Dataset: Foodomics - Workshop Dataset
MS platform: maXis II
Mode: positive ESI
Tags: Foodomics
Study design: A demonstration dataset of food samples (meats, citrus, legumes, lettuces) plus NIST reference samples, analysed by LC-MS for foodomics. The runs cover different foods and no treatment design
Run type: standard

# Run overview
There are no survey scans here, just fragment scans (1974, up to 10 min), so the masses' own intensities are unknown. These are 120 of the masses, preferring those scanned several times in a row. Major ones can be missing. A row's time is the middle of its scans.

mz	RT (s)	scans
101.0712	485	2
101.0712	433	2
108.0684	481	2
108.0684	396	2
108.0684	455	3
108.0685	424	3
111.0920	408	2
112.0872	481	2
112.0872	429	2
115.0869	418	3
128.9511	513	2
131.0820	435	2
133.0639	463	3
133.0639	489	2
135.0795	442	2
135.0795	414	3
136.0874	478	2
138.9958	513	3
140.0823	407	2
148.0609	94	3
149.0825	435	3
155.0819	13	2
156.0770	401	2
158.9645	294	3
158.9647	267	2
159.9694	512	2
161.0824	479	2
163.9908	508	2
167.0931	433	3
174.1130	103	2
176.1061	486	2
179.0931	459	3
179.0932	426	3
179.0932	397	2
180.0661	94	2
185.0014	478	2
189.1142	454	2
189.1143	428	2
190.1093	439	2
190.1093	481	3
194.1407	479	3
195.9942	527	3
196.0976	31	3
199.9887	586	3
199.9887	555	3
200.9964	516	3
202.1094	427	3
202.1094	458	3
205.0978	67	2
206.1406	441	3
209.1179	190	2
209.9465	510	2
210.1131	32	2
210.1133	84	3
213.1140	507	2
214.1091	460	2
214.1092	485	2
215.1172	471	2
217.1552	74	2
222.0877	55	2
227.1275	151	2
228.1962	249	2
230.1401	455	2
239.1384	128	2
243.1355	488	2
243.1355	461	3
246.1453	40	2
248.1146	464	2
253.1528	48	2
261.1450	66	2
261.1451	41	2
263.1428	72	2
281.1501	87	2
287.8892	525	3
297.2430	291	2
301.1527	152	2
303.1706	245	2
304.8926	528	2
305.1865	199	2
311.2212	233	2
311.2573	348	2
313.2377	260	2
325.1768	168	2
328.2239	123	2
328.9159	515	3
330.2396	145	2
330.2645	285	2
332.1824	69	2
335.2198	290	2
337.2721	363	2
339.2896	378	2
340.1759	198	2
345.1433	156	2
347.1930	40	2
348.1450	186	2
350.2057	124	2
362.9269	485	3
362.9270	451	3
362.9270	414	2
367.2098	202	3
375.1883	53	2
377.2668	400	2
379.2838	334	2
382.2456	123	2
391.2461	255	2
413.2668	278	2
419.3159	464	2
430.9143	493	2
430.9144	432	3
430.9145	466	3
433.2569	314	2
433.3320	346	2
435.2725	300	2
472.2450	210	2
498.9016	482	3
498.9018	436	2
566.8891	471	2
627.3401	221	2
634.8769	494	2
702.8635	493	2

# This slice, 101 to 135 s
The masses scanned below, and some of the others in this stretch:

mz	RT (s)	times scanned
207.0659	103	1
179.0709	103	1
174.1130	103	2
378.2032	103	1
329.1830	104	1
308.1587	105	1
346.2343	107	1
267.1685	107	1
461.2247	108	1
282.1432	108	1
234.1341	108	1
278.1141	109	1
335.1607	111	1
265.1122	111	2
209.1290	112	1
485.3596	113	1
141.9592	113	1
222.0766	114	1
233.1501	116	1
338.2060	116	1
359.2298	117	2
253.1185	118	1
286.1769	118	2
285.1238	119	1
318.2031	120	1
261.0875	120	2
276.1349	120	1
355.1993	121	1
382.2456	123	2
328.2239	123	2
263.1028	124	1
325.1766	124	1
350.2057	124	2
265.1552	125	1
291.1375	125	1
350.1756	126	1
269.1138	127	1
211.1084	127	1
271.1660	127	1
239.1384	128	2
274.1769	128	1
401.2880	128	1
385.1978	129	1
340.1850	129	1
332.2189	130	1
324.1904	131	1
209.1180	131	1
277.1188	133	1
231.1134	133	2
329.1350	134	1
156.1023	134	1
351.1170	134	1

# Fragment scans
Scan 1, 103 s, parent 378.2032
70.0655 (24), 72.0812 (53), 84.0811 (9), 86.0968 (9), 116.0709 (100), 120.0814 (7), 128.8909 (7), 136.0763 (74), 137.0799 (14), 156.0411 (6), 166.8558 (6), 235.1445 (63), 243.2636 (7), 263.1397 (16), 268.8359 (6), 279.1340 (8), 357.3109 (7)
C19H28N3O5+; most likely C19H27N3O5 as [M+H]+. No structure assigned. Likely class: Carboxylic acids and derivatives.
Annotated peaks:
- 70.0655 C4H8N+
- 72.0812 C4H10N+
- 84.0811 C5H10N+
- 86.0968 C5H12N+
- 116.0709 C5H10NO2+
- 120.0814 C8H10N+
- 136.0763 C8H10NO+
- 156.0411 C5H6N3O3+
- 235.1445 C13H19N2O2+ (C6H9NO3 lost)
- 263.1397 C14H19N2O3+ (C5H9NO2 lost)
- 279.1340 C14H19N2O4+ (C5H9NO lost)
Possible structures for C19H27N3O5 [M+H]+ (probability):
- 27% Val-Tyr-Pro, CC(C)C(N)C(=O)NC(Cc1ccc(O)cc1)C(=O)N1CCCC1C(=O)O
- 20% Tyr-Val-Pro, CC(C)C(NC(=O)C(N)Cc1ccc(O)cc1)C(=O)N1CCCC1C(=O)O
- 53% other

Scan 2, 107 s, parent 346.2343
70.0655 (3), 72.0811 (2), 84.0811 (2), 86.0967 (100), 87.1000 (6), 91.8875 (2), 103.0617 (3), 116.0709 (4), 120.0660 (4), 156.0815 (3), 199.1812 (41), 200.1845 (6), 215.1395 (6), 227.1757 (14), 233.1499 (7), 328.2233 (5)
Tentatively Leu-Leu-Thr, CC(C)CC(N)C(=O)NC(CC(C)C)C(=O)NC(C(=O)O)C(C)O or a related isomer (C16H31N3O5, [M+H]+). Likely class: Polypeptides.
Annotated peaks:
- 86.0967 C5H12N+
- 120.0660 C4H10NO3+
- 199.1812 C11H23N2O+ (C5H9NO4 lost)
- 215.1395 C10H19N2O3+ (C6H13NO2 lost)
- 227.1757 C12H23N2O2+ (C4H9NO3 lost)
- 233.1499 C10H21N2O4+ (C6H11NO lost)
- 328.2233 C16H30N3O4+ (H2O lost)

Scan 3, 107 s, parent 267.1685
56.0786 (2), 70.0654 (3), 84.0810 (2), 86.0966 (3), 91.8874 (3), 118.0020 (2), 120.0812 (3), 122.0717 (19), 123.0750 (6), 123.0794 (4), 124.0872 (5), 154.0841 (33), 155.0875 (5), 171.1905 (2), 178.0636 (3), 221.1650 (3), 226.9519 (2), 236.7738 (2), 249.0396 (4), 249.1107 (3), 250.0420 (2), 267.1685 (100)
C12H24N2NaO3+; most likely C12H24N2O3 as [M+Na]+. No structure assigned.

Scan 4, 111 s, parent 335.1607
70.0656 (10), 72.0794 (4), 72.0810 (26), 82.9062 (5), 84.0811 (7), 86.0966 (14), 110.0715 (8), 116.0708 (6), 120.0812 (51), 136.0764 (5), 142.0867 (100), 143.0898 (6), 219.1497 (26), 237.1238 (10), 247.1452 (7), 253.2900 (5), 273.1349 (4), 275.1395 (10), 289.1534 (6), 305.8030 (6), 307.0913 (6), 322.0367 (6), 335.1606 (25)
C17H23N2O5+; most likely C17H22N2O5 as [M+H]+. No structure assigned. Likely class: Carboxylic acids and derivatives.
Annotated peaks:
- 70.0656 C4H8N+
- 72.0810 C4H10N+
- 84.0811 C5H10N+
- 86.0966 C5H12N+
- 116.0708 C5H10NO2+
- 120.0812 C8H10N+
- 136.0764 C8H10NO+ (C9H13NO4 lost)
- 142.0867 C7H12NO2+ (C10H11NO3 lost)
- 219.1497 C13H19N2O+ (C4H4O4 lost)
- 237.1238 C12H17N2O3+ (C5H6O2 lost)
- 247.1452 C14H19N2O2+ (C3H4O3 lost)
- 275.1395 C15H19N2O3+ (C2H4O2 lost)
- 335.1606 C17H23N2O5+ (precursor)

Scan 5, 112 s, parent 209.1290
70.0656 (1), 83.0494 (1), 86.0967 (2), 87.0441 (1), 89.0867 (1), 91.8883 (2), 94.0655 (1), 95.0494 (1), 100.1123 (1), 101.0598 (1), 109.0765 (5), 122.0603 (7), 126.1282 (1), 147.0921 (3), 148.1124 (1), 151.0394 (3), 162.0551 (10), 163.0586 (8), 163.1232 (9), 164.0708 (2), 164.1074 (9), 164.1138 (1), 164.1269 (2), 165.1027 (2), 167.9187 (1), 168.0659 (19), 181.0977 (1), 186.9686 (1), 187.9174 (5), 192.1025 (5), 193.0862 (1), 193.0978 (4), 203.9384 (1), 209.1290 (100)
Ion formula probably C11H17N2O2+.

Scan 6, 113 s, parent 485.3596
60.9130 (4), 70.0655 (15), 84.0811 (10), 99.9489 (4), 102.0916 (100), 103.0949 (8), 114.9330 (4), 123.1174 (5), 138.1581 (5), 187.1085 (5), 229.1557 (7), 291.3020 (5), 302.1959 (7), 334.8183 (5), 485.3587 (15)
C26H49N2O6+; most likely C26H48N2O6 as [M+H]+. No structure assigned.
Annotated peaks:
- 70.0655 C4H8N+
- 84.0811 C5H10N+
- 102.0916 C5H12NO+
- 123.1174 C9H15+
- 187.1085 C8H15N2O3+
- 229.1557 C11H21N2O3+
- 485.3587 C26H49N2O6+ (precursor)
Possible structures for C26H48N2O6 [M+H]+ (probability):
- 45% CC1(C)CC(OC(=O)CCC(=O)OC2CC(C)(C)N(CCO)C(C)(C)C2)CC(C)(C)N1CCO
- 9% CC1(C)CC(C(CC(=O)O)(C(=O)O)C2CC(C)(C)N(CCO)C(C)(C)C2)CC(C)(C)N1CCO
- 9% CCON1C(C)(C)CC(OC(=O)CCC(=O)OC2CC(C)(C)N(OCC)C(C)(C)C2)CC1(C)C
- 6% CON1C(C)(C)CC(OC(=O)CCCCC(=O)OC2CC(C)(C)N(OC)C(C)(C)C2)CC1(C)C
- 4% CC(O)N1C(C)(C)CC(OC(=O)CCC(=O)OC2CC(C)(C)N(C(C)O)C(C)(C)C2)CC1(C)C
- 27% other

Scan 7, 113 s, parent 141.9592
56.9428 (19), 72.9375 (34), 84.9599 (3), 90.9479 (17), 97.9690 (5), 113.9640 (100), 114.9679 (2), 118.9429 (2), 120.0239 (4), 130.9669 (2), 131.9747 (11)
Reads as inorganic or metal-containing ion.

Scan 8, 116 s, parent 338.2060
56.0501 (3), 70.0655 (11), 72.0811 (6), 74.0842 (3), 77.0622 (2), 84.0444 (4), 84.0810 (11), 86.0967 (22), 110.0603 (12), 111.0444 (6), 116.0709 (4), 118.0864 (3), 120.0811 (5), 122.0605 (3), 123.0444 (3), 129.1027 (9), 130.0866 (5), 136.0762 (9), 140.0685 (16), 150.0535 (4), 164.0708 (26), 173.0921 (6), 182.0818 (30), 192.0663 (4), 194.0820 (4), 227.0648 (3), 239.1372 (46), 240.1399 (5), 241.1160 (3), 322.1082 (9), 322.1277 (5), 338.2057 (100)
C15H29N3NaO4+; most likely C15H29N3O4 as [M+Na]+. No structure assigned.
Annotated peaks:
- 56.0501 C3H6N+
- 70.0655 C4H8N+
- 72.0811 C4H10N+
- 84.0444 C4H6NO+
- 84.0810 C5H10N+
- 86.0967 C5H12N+
- 110.0603 C6H8NO+
- 111.0444 C6H7O2+
- 116.0709 C5H10NO2+
- 118.0864 C5H12NO2+
- 120.0811 C8H10N+
- 122.0605 C7H8NO+
- 123.0444 C7H7O2+
- 129.1027 C6H13N2O+
- 130.0866 C6H12NO2+
- 136.0762 C8H10NO+
- 140.0685 C5H11NNaO2+ (C10H18N2O2 lost)
- 150.0535 C6H9NNaO2+ (C9H20N2O2 lost)
- 164.0708 C9H10NO2+
- 173.0921 C7H13N2O3+ (C8H16NNaO lost)
- 182.0818 C9H12NO3+
- 239.1372 C10H20N2NaO3+ (C5H9NO lost)
- 241.1160 C9H18N2NaO4+ (C6H11N lost)
- 338.2057 C15H29N3NaO4+ (precursor)
Possible structures for C15H29N3O4 [M+Na]+ (probability):
- 10% CC(C)C(N)C(=O)NC(C(=O)NC(C(=O)O)C(C)C)C(C)C
- 90% other

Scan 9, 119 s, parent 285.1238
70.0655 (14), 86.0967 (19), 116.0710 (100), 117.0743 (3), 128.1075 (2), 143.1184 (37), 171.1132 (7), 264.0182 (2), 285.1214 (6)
Tentatively Leu-met, CSCCC(NC(=O)C(N)CC(C)C)C(=O)O or a related isomer (C11H22N2O3S, [M+Na]+). This ion alone may not settle the call.
Annotated peaks:
- 70.0655 C4H8N+
- 86.0967 C5H12N+ (C6H10NNaO3S lost)
- 116.0710 C5H10NO2+ (C6H12NNaOS lost)
- 143.1184 C7H15N2O+ (C4H7NaO2S lost)
- 171.1132 C8H15N2O2+ (C3H7NaOS lost)

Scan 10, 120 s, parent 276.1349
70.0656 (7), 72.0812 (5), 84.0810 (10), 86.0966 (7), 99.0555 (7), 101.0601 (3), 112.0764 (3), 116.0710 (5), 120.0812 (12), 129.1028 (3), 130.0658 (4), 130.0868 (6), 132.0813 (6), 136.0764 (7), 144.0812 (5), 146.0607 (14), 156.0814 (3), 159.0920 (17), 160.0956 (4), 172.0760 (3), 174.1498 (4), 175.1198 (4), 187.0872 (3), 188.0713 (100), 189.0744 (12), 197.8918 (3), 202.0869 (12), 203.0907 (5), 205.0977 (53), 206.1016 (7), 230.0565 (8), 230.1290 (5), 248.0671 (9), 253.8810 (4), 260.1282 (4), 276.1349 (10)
Likely Alanyl-tryptophan, CC(N)C(=O)NC(Cc1c[nH]c2ccccc12)C(=O)O or a close isomer (C14H17N3O3, [M+H]+). Likely class: Carboxylic acids and derivatives.
Annotated peaks:
- 70.0656 C4H8N+
- 72.0812 C4H10N+
- 84.0810 C5H10N+ (C9H8N2O3 lost)
- 86.0966 C5H12N+ (C9H6N2O3 lost)
- 99.0555 C4H7N2O+ (C10H11NO2 lost)
- 116.0710 C5H10NO2+ (C9H8N2O lost)
- 120.0812 C8H10N+ (C6H8N2O3 lost)
- 130.0658 C9H8N+ (C5H10N2O3 lost)
- 130.0868 C6H12NO2+ (C8H6N2O lost)
- 132.0813 C9H10N+ (C5H8N2O3 lost)
- 136.0764 C8H10NO+ (C6H8N2O2 lost)
- 144.0812 C10H10N+ (C4H8N2O3 lost)
- 146.0607 C9H8NO+ (C5H10N2O2 lost)
- 159.0920 C10H11N2+ (C4H7NO3 lost)
- 188.0713 C11H10NO2+ (C3H8N2O lost)
- 202.0869 C12H12NO2+ (C2H6N2O lost)
- 205.0977 C11H13N2O2+ (C3H5NO lost)
- 230.1290 C13H16N3O+ (CH2O2 lost)
- 276.1349 C14H18N3O3+ (precursor)

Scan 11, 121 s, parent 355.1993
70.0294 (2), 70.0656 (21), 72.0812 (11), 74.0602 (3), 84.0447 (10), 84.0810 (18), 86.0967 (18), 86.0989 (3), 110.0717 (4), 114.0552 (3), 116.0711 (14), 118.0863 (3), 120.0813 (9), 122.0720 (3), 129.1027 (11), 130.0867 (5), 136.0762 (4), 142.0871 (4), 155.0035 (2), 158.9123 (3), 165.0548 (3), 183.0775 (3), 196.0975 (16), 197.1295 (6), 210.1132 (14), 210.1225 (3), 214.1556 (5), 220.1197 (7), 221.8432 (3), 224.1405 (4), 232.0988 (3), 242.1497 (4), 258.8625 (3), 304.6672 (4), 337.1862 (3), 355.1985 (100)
Ion formula probably C16H27N4O5+.
Annotated peaks:
- 70.0294 C3H4NO+
- 70.0656 C4H8N+
- 72.0812 C4H10N+
- 74.0602 C3H8NO+
- 84.0447 C4H6NO+
- 84.0810 C5H10N+
- 86.0967 C5H12N+
- 110.0717 C5H8N3+
- 114.0552 C5H8NO2+
- 116.0711 C5H10NO2+
- 118.0863 C5H12NO2+
- 120.0813 C8H10N+
- 122.0720 C6H8N3+
- 129.1027 C6H13N2O+
- 130.0867 C6H12NO2+
- 136.0762 C8H10NO+
- 142.0871 C7H12NO2+
- 165.0548 C9H9O3+ (C7H18N4O2 lost)
- 183.0775 C8H11N2O3+ (C8H16N2O2 lost)
- 196.0975 C10H14NO3+ (C6H13N3O2 lost)
- 197.1295 C10H17N2O2+ (C6H10N2O3 lost)
- 210.1132 C11H16NO3+ (C5H11N3O2 lost)
- 214.1556 C10H20N3O2+ (C6H7NO3 lost)
- 224.1405 C11H18N3O2+ (C5H9NO3 lost)
- 242.1497 C11H20N3O3+ (C5H7NO2 lost)
- 355.1985 C16H27N4O5+ (precursor)

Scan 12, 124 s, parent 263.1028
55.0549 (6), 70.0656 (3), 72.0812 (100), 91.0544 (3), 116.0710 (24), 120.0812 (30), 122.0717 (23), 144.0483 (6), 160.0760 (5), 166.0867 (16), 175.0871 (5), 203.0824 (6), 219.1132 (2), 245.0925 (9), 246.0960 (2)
C13H15N2O4+; most likely C13H14N2O4 as [M+H]+. No structure assigned. A better scan would help confirm this.
Annotated peaks:
- 55.0549 C4H7+
- 72.0812 C4H10N+ (C9H5NO4 lost)
- 116.0710 C5H10NO2+ (C8H5NO2 lost)
- 120.0812 C8H10N+ (C5H5NO4 lost)
- 160.0760 C10H10NO+ (C3H5NO3 lost)
- 166.0867 C9H12NO2+ (C4H3NO2 lost)
- 175.0871 C10H11N2O+ (C3H4O3 lost)
- 203.0824 C11H11N2O2+ (C2H4O2 lost)
- 245.0925 C13H13N2O3+ (H2O lost)
Possible structures for C13H14N2O4 [M+H]+ (probability):
- 25% CC(=O)N1C(C(=O)O)CC2(O)c3ccccc3NC12
- 4% O=C(O)CC1NC(=O)C(Cc2ccccc2)NC1=O
- 4% 2-acetamido-3-(5-hydroxy-1H-indol-3-yl)propanoic acid, CC(=O)NC(Cc1c[nH]c2ccc(O)cc12)C(=O)O
- 67% other

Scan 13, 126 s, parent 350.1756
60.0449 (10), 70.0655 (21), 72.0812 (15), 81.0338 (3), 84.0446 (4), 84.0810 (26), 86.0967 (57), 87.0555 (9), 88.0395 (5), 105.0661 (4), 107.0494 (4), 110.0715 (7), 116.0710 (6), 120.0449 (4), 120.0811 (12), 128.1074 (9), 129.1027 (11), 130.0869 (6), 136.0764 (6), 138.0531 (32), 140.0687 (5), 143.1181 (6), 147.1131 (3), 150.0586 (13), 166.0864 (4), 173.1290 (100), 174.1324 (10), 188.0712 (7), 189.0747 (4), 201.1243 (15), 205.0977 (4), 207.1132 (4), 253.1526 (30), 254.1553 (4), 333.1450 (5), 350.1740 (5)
C14H28N3O5S+; most likely C14H27N3O5S as [M+H]+. No structure assigned. Likely class: Carboxylic acids and derivatives.
Annotated peaks:
- 60.0449 C2H6NO+
- 70.0655 C4H8N+
- 72.0812 C4H10N+
- 84.0810 C5H10N+
- 86.0967 C5H12N+
- 87.0555 C3H7N2O+
- 88.0395 C3H6NO2+
- 105.0661 C3H9N2O2+
- 110.0715 C5H8N3+
- 116.0710 C5H10NO2+
- 120.0811 C8H10N+
- 128.1074 C7H14NO+
- 129.1027 C6H13N2O+
- 130.0869 C6H12NO2+
- 136.0764 C8H10NO+
- 143.1181 C7H15N2O+
- 150.0586 C5H12NO2S+
- 173.1290 C8H17N2O2+ (C6H11NO3S lost)
- 188.0712 C11H10NO2+
- 201.1243 C9H17N2O3+ (C5H11NO2S lost)
- 205.0977 C11H13N2O2+
- 350.1740 C14H28N3O5S+ (precursor)

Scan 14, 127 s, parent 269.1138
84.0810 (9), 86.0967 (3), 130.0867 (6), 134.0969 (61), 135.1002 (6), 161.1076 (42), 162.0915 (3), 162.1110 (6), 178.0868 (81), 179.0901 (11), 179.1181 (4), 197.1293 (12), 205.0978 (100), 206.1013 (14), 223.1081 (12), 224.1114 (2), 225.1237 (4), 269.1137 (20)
C12H17N2O5+; most likely C12H16N2O5 as [M+H]+. No structure assigned. Likely class: Carboxylic acids and derivatives.
Annotated peaks:
- 84.0810 C5H10N+ (C7H7NO5 lost)
- 130.0867 C6H12NO2+ (C6H5NO3 lost)
- 134.0969 C9H12N+ (C3H5NO5 lost)
- 161.1076 C10H13N2+ (C2H4O5 lost)
- 178.0868 C10H12NO2+ (C2H5NO3 lost)
- 197.1293 C10H17N2O2+ (C2O3 lost)
- 205.0978 C11H13N2O2+ (CH2O2 + H2O lost)
- 223.1081 C11H15N2O3+ (CH2O2 lost)
- 225.1237 C11H17N2O3+ (CO2 lost)
- 269.1137 C12H17N2O5+ (precursor)
Possible structures for C12H16N2O5 [M+H]+ (probability):
- 18% NC(CCCCn1c(C=O)ccc1C(=O)O)C(=O)O (in silico)
- 82% other

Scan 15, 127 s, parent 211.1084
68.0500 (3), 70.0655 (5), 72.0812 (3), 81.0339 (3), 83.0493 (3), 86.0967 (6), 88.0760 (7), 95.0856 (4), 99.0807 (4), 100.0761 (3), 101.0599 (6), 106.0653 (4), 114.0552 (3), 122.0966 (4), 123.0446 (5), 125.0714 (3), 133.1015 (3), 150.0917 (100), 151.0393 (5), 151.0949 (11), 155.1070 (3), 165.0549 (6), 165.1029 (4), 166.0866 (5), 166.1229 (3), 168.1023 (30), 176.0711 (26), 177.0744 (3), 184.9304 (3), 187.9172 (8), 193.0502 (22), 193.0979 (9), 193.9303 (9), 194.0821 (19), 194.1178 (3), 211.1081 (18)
The ion is C10H15N2O3+.
Annotated peaks:
- 70.0655 C4H8N+ (C6H7NO3 lost)
- 86.0967 C5H12N+ (C5H3NO3 lost)
- 88.0760 C4H10NO+ (C6H5NO2 lost)
- 101.0599 C5H9O2+ (C5H6N2O lost)
- 106.0653 C7H8N+ (C3H7NO3 lost)
- 122.0966 C8H12N+ (C2H3NO3 lost)
- 123.0446 C7H7O2+ (C3H8N2O lost)
- 150.0917 C9H12NO+ (CH3NO2 lost)
- 151.0393 C8H7O3+ (C2H8N2 lost)
- 165.0549 C9H9O3+ (CH6N2 lost)
- 166.0866 C9H12NO2+ (CH3NO lost)
- 168.1023 C9H14NO2+ (HNCO lost)
- 176.0711 C10H10NO2+ (H2O + NH3 lost)
- 193.0979 C10H13N2O2+ (H2O lost)
- 194.0821 C10H12NO3+ (NH3 lost)
- 211.1081 C10H15N2O3+ (precursor)

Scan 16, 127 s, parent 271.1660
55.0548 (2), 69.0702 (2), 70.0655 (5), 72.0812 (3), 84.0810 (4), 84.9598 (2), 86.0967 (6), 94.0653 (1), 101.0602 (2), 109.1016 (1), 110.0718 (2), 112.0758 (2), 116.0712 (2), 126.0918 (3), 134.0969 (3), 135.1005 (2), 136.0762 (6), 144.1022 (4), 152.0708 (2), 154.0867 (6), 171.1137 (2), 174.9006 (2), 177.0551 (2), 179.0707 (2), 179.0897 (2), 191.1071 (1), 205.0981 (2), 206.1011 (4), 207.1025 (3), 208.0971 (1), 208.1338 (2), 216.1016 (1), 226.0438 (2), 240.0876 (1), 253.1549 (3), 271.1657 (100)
C13H23N2O4+; most likely C13H22N2O4 as [M+H]+. No structure assigned.
Annotated peaks:
- 55.0548 C4H7+
- 69.0702 C5H9+
- 70.0655 C4H8N+
- 72.0812 C4H10N+ (C9H13NO4 lost)
- 84.0810 C5H10N+ (C8H13NO4 lost)
- 86.0967 C5H12N+ (C8H11NO4 lost)
- 94.0653 C6H8N+ (C7H15NO4 lost)
- 101.0602 C5H9O2+ (C8H14N2O2 lost)
- 109.1016 C8H13+ (C5H10N2O4 lost)
- 112.0758 C6H10NO+ (C7H13NO3 lost)
- 116.0712 C5H10NO2+ (C8H13NO2 lost)
- 126.0918 C7H12NO+ (C6H11NO3 lost)
- 134.0969 C9H12N+ (C4H11NO4 lost)
- 136.0762 C8H10NO+ (C5H13NO3 lost)
- 144.1022 C7H14NO2+ (C6H9NO2 lost)
- 152.0708 C8H10NO2+ (C5H13NO2 lost)
- 154.0867 C8H12NO2+ (C5H11NO2 lost)
- 171.1137 C8H15N2O2+ (C5H8O2 lost)
- 179.0707 C10H11O3+
- 191.1071 C12H15O2+
- 205.0981 C11H13N2O2+
- 207.1025 C12H15O3+
- 208.0971 C11H14NO3+
- 208.1338 C12H18NO2+ (CH5NO2 lost)
- 253.1549 C13H21N2O3+ (H2O lost)
- 271.1657 C13H23N2O4+ (precursor)

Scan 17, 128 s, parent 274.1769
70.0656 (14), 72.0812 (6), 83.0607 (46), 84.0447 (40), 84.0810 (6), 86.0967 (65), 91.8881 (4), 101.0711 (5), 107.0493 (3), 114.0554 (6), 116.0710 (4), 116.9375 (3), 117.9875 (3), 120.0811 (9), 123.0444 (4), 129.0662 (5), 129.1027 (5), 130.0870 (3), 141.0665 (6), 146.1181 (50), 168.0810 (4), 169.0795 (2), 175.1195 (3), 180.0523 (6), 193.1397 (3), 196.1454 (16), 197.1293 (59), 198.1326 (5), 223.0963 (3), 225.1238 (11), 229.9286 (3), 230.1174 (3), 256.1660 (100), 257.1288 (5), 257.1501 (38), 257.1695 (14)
C12H24N3O4+; most likely C12H23N3O4 as [M+H]+. No structure assigned. Likely class: Carboxylic acids and derivatives.
Annotated peaks:
- 70.0656 C4H8N+
- 72.0812 C4H10N+
- 83.0607 C4H7N2+ (C8H17NO4 lost)
- 84.0447 C4H6NO+ (C8H18N2O3 lost)
- 84.0810 C5H10N+ (C7H14N2O4 lost)
- 86.0967 C5H12N+ (C7H12N2O4 lost)
- 101.0711 C4H9N2O+ (C8H15NO3 lost)
- 114.0554 C5H8NO2+ (C7H16N2O2 lost)
- 116.0710 C5H10NO2+ (C7H14N2O2 lost)
- 120.0811 C8H10N+
- 123.0444 C7H7O2+
- 129.0662 C5H9N2O2+ (C7H15NO2 lost)
- 129.1027 C6H13N2O+ (C6H11NO3 lost)
- 141.0665 C6H9N2O2+ (C6H15NO2 lost)
- 146.1181 C7H16NO2+ (C5H8N2O2 lost)
- 196.1454 C10H18N3O+ (C2H6O3 lost)
- 197.1293 C10H17N2O2+ (C2H7NO2 lost)
- 225.1238 C11H17N2O3+
- 256.1660 C12H22N3O3+ (H2O lost)
- 257.1501 C12H21N2O4+ (NH3 lost)
Possible structures for C12H23N3O4 [M+H]+ (probability):
- 18% COC(=O)C(CC(C)C)NC(=O)C(N)CCC(N)=O (in silico)
- 82% other

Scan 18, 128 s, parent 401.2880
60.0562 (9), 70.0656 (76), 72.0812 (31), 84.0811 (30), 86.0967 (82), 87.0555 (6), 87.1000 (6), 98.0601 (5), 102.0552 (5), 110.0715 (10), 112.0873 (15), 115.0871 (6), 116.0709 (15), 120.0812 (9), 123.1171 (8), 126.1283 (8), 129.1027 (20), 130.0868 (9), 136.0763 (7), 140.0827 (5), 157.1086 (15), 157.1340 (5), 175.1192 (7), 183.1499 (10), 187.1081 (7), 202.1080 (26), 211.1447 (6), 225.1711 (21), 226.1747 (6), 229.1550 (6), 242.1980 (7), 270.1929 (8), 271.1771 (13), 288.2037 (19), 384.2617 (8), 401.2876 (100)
Likely isoleucylleucylarginine, CCC(C)C(N)C(=O)NC(CC(C)C)C(=O)NC(CCCN=C(N)N)C(=O)O or a close isomer (C18H36N6O4, [M+H]+). Likely class: Polypeptides.
Annotated peaks:
- 70.0656 C4H8N+
- 72.0812 C4H10N+
- 84.0811 C5H10N+
- 86.0967 C5H12N+
- 87.0555 C3H7N2O+
- 98.0601 C5H8NO+
- 102.0552 C4H8NO2+
- 110.0715 C5H8N3+
- 112.0873 C5H10N3+
- 115.0871 C5H11N2O+
- 116.0709 C5H10NO2+
- 120.0812 C8H10N+
- 123.1171 C9H15+
- 126.1283 C8H16N+
- 129.1027 C6H13N2O+
- 130.0868 C6H12NO2+
- 136.0763 C8H10NO+
- 140.0827 C6H10N3O+
- 157.1086 C6H13N4O+
- 157.1340 C8H17N2O+
- 175.1192 C6H15N4O2+
- 183.1499 C10H19N2O+
- 187.1081 C8H15N2O3+
- 202.1080 C9H16NO4+ (C9H21N5 lost)
- 211.1447 C11H19N2O2+ (C7H18N4O2 lost)
- 225.1711 C11H21N4O+ (C7H16N2O3 lost)
- 229.1550 C11H21N2O3+ (C7H16N4O lost)
- 242.1980 C11H24N5O+ (C7H13NO3 lost)
- 270.1929 C12H24N5O2+ (C6H13NO2 lost)
- 271.1771 C12H23N4O3+ (C6H14N2O lost)
- 288.2037 C12H26N5O3+ (C6H11NO lost)
- 384.2617 C18H34N5O4+ (NH3 lost)
- 401.2876 C18H37N6O4+ (precursor)

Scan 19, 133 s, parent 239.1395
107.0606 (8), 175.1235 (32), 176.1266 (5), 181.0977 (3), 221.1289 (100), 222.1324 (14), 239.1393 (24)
C12H19N2O3+; most likely C12H18N2O3 as [M+H]+. No structure assigned. Likely class: Carboxylic acids and derivatives.
Annotated peaks:
- 107.0606 C6H7N2+ (C6H12O3 lost)
- 175.1235 C11H15N2+ (CH2O2 + H2O lost)
- 221.1289 C12H17N2O2+ (H2O lost)
- 239.1393 C12H19N2O3+ (precursor)

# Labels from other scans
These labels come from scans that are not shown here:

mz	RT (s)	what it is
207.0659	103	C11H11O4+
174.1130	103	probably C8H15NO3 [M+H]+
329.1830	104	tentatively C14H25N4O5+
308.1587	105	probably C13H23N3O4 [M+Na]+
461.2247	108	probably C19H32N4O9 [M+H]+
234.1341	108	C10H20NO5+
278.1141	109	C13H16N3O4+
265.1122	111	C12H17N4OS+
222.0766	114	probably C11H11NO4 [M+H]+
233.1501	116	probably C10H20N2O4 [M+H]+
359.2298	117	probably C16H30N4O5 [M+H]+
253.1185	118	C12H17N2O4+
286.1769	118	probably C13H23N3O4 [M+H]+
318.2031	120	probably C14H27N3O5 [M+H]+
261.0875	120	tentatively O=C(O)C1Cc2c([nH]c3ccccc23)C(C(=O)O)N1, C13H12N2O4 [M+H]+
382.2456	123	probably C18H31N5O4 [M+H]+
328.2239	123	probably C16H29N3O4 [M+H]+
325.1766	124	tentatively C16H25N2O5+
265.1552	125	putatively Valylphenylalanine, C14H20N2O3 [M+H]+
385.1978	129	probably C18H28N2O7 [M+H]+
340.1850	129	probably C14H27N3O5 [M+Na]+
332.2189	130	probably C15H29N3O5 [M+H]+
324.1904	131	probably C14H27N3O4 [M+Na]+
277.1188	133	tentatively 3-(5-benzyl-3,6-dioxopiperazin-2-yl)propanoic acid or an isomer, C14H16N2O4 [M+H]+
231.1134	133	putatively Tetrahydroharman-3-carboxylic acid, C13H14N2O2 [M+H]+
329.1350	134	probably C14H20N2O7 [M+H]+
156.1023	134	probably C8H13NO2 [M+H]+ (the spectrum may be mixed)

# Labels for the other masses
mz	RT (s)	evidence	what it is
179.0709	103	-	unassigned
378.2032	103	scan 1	probably C19H27N3O5 [M+H]+
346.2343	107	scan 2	tentatively Leu-Leu-Thr or an isomer, C16H31N3O5 [M+H]+
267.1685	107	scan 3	probably C12H24N2O3 [M+Na]+
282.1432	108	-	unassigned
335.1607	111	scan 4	probably C17H22N2O5 [M+H]+
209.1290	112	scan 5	tentatively C11H17N2O2+
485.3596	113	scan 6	probably C26H48N2O6 [M+H]+
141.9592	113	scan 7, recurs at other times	probably an inorganic or metal-containing ion (perhaps background, or a peak's tail)
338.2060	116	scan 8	probably C15H29N3O4 [M+Na]+
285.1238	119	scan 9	tentatively Leu-met or an isomer, C11H22N2O3S [M+Na]+
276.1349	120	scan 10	likely Alanyl-tryptophan or an isomer, C14H17N3O3 [M+H]+
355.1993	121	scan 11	tentatively C16H27N4O5+
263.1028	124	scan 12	probably C13H14N2O4 [M+H]+
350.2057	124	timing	probably [M+Na]+ of the molecule that gives 328.2239 (C16H29N3O4)
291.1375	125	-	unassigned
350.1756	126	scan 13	probably C14H27N3O5S [M+H]+
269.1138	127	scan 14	probably C12H16N2O5 [M+H]+
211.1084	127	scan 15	C10H15N2O3+
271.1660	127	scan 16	probably C13H22N2O4 [M+H]+
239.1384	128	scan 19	probably C12H18N2O3 [M+H]+
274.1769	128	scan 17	probably C12H23N3O4 [M+H]+
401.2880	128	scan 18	likely isoleucylleucylarginine or an isomer, C18H36N6O4 [M+H]+
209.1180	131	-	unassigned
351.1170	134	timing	probably [M+Na]+ of the molecule that gives 329.1350 (C14H20N2O7)

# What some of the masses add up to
- At 123 s, 2 masses probably come from one molecule, C16H29N3O4: 328.2239 [M+H]+ and 350.2057 [M+Na]+.
- At 134 s, 2 masses probably come from one molecule, C14H20N2O7: 329.1350 [M+H]+ and 351.1170 [M+Na]+.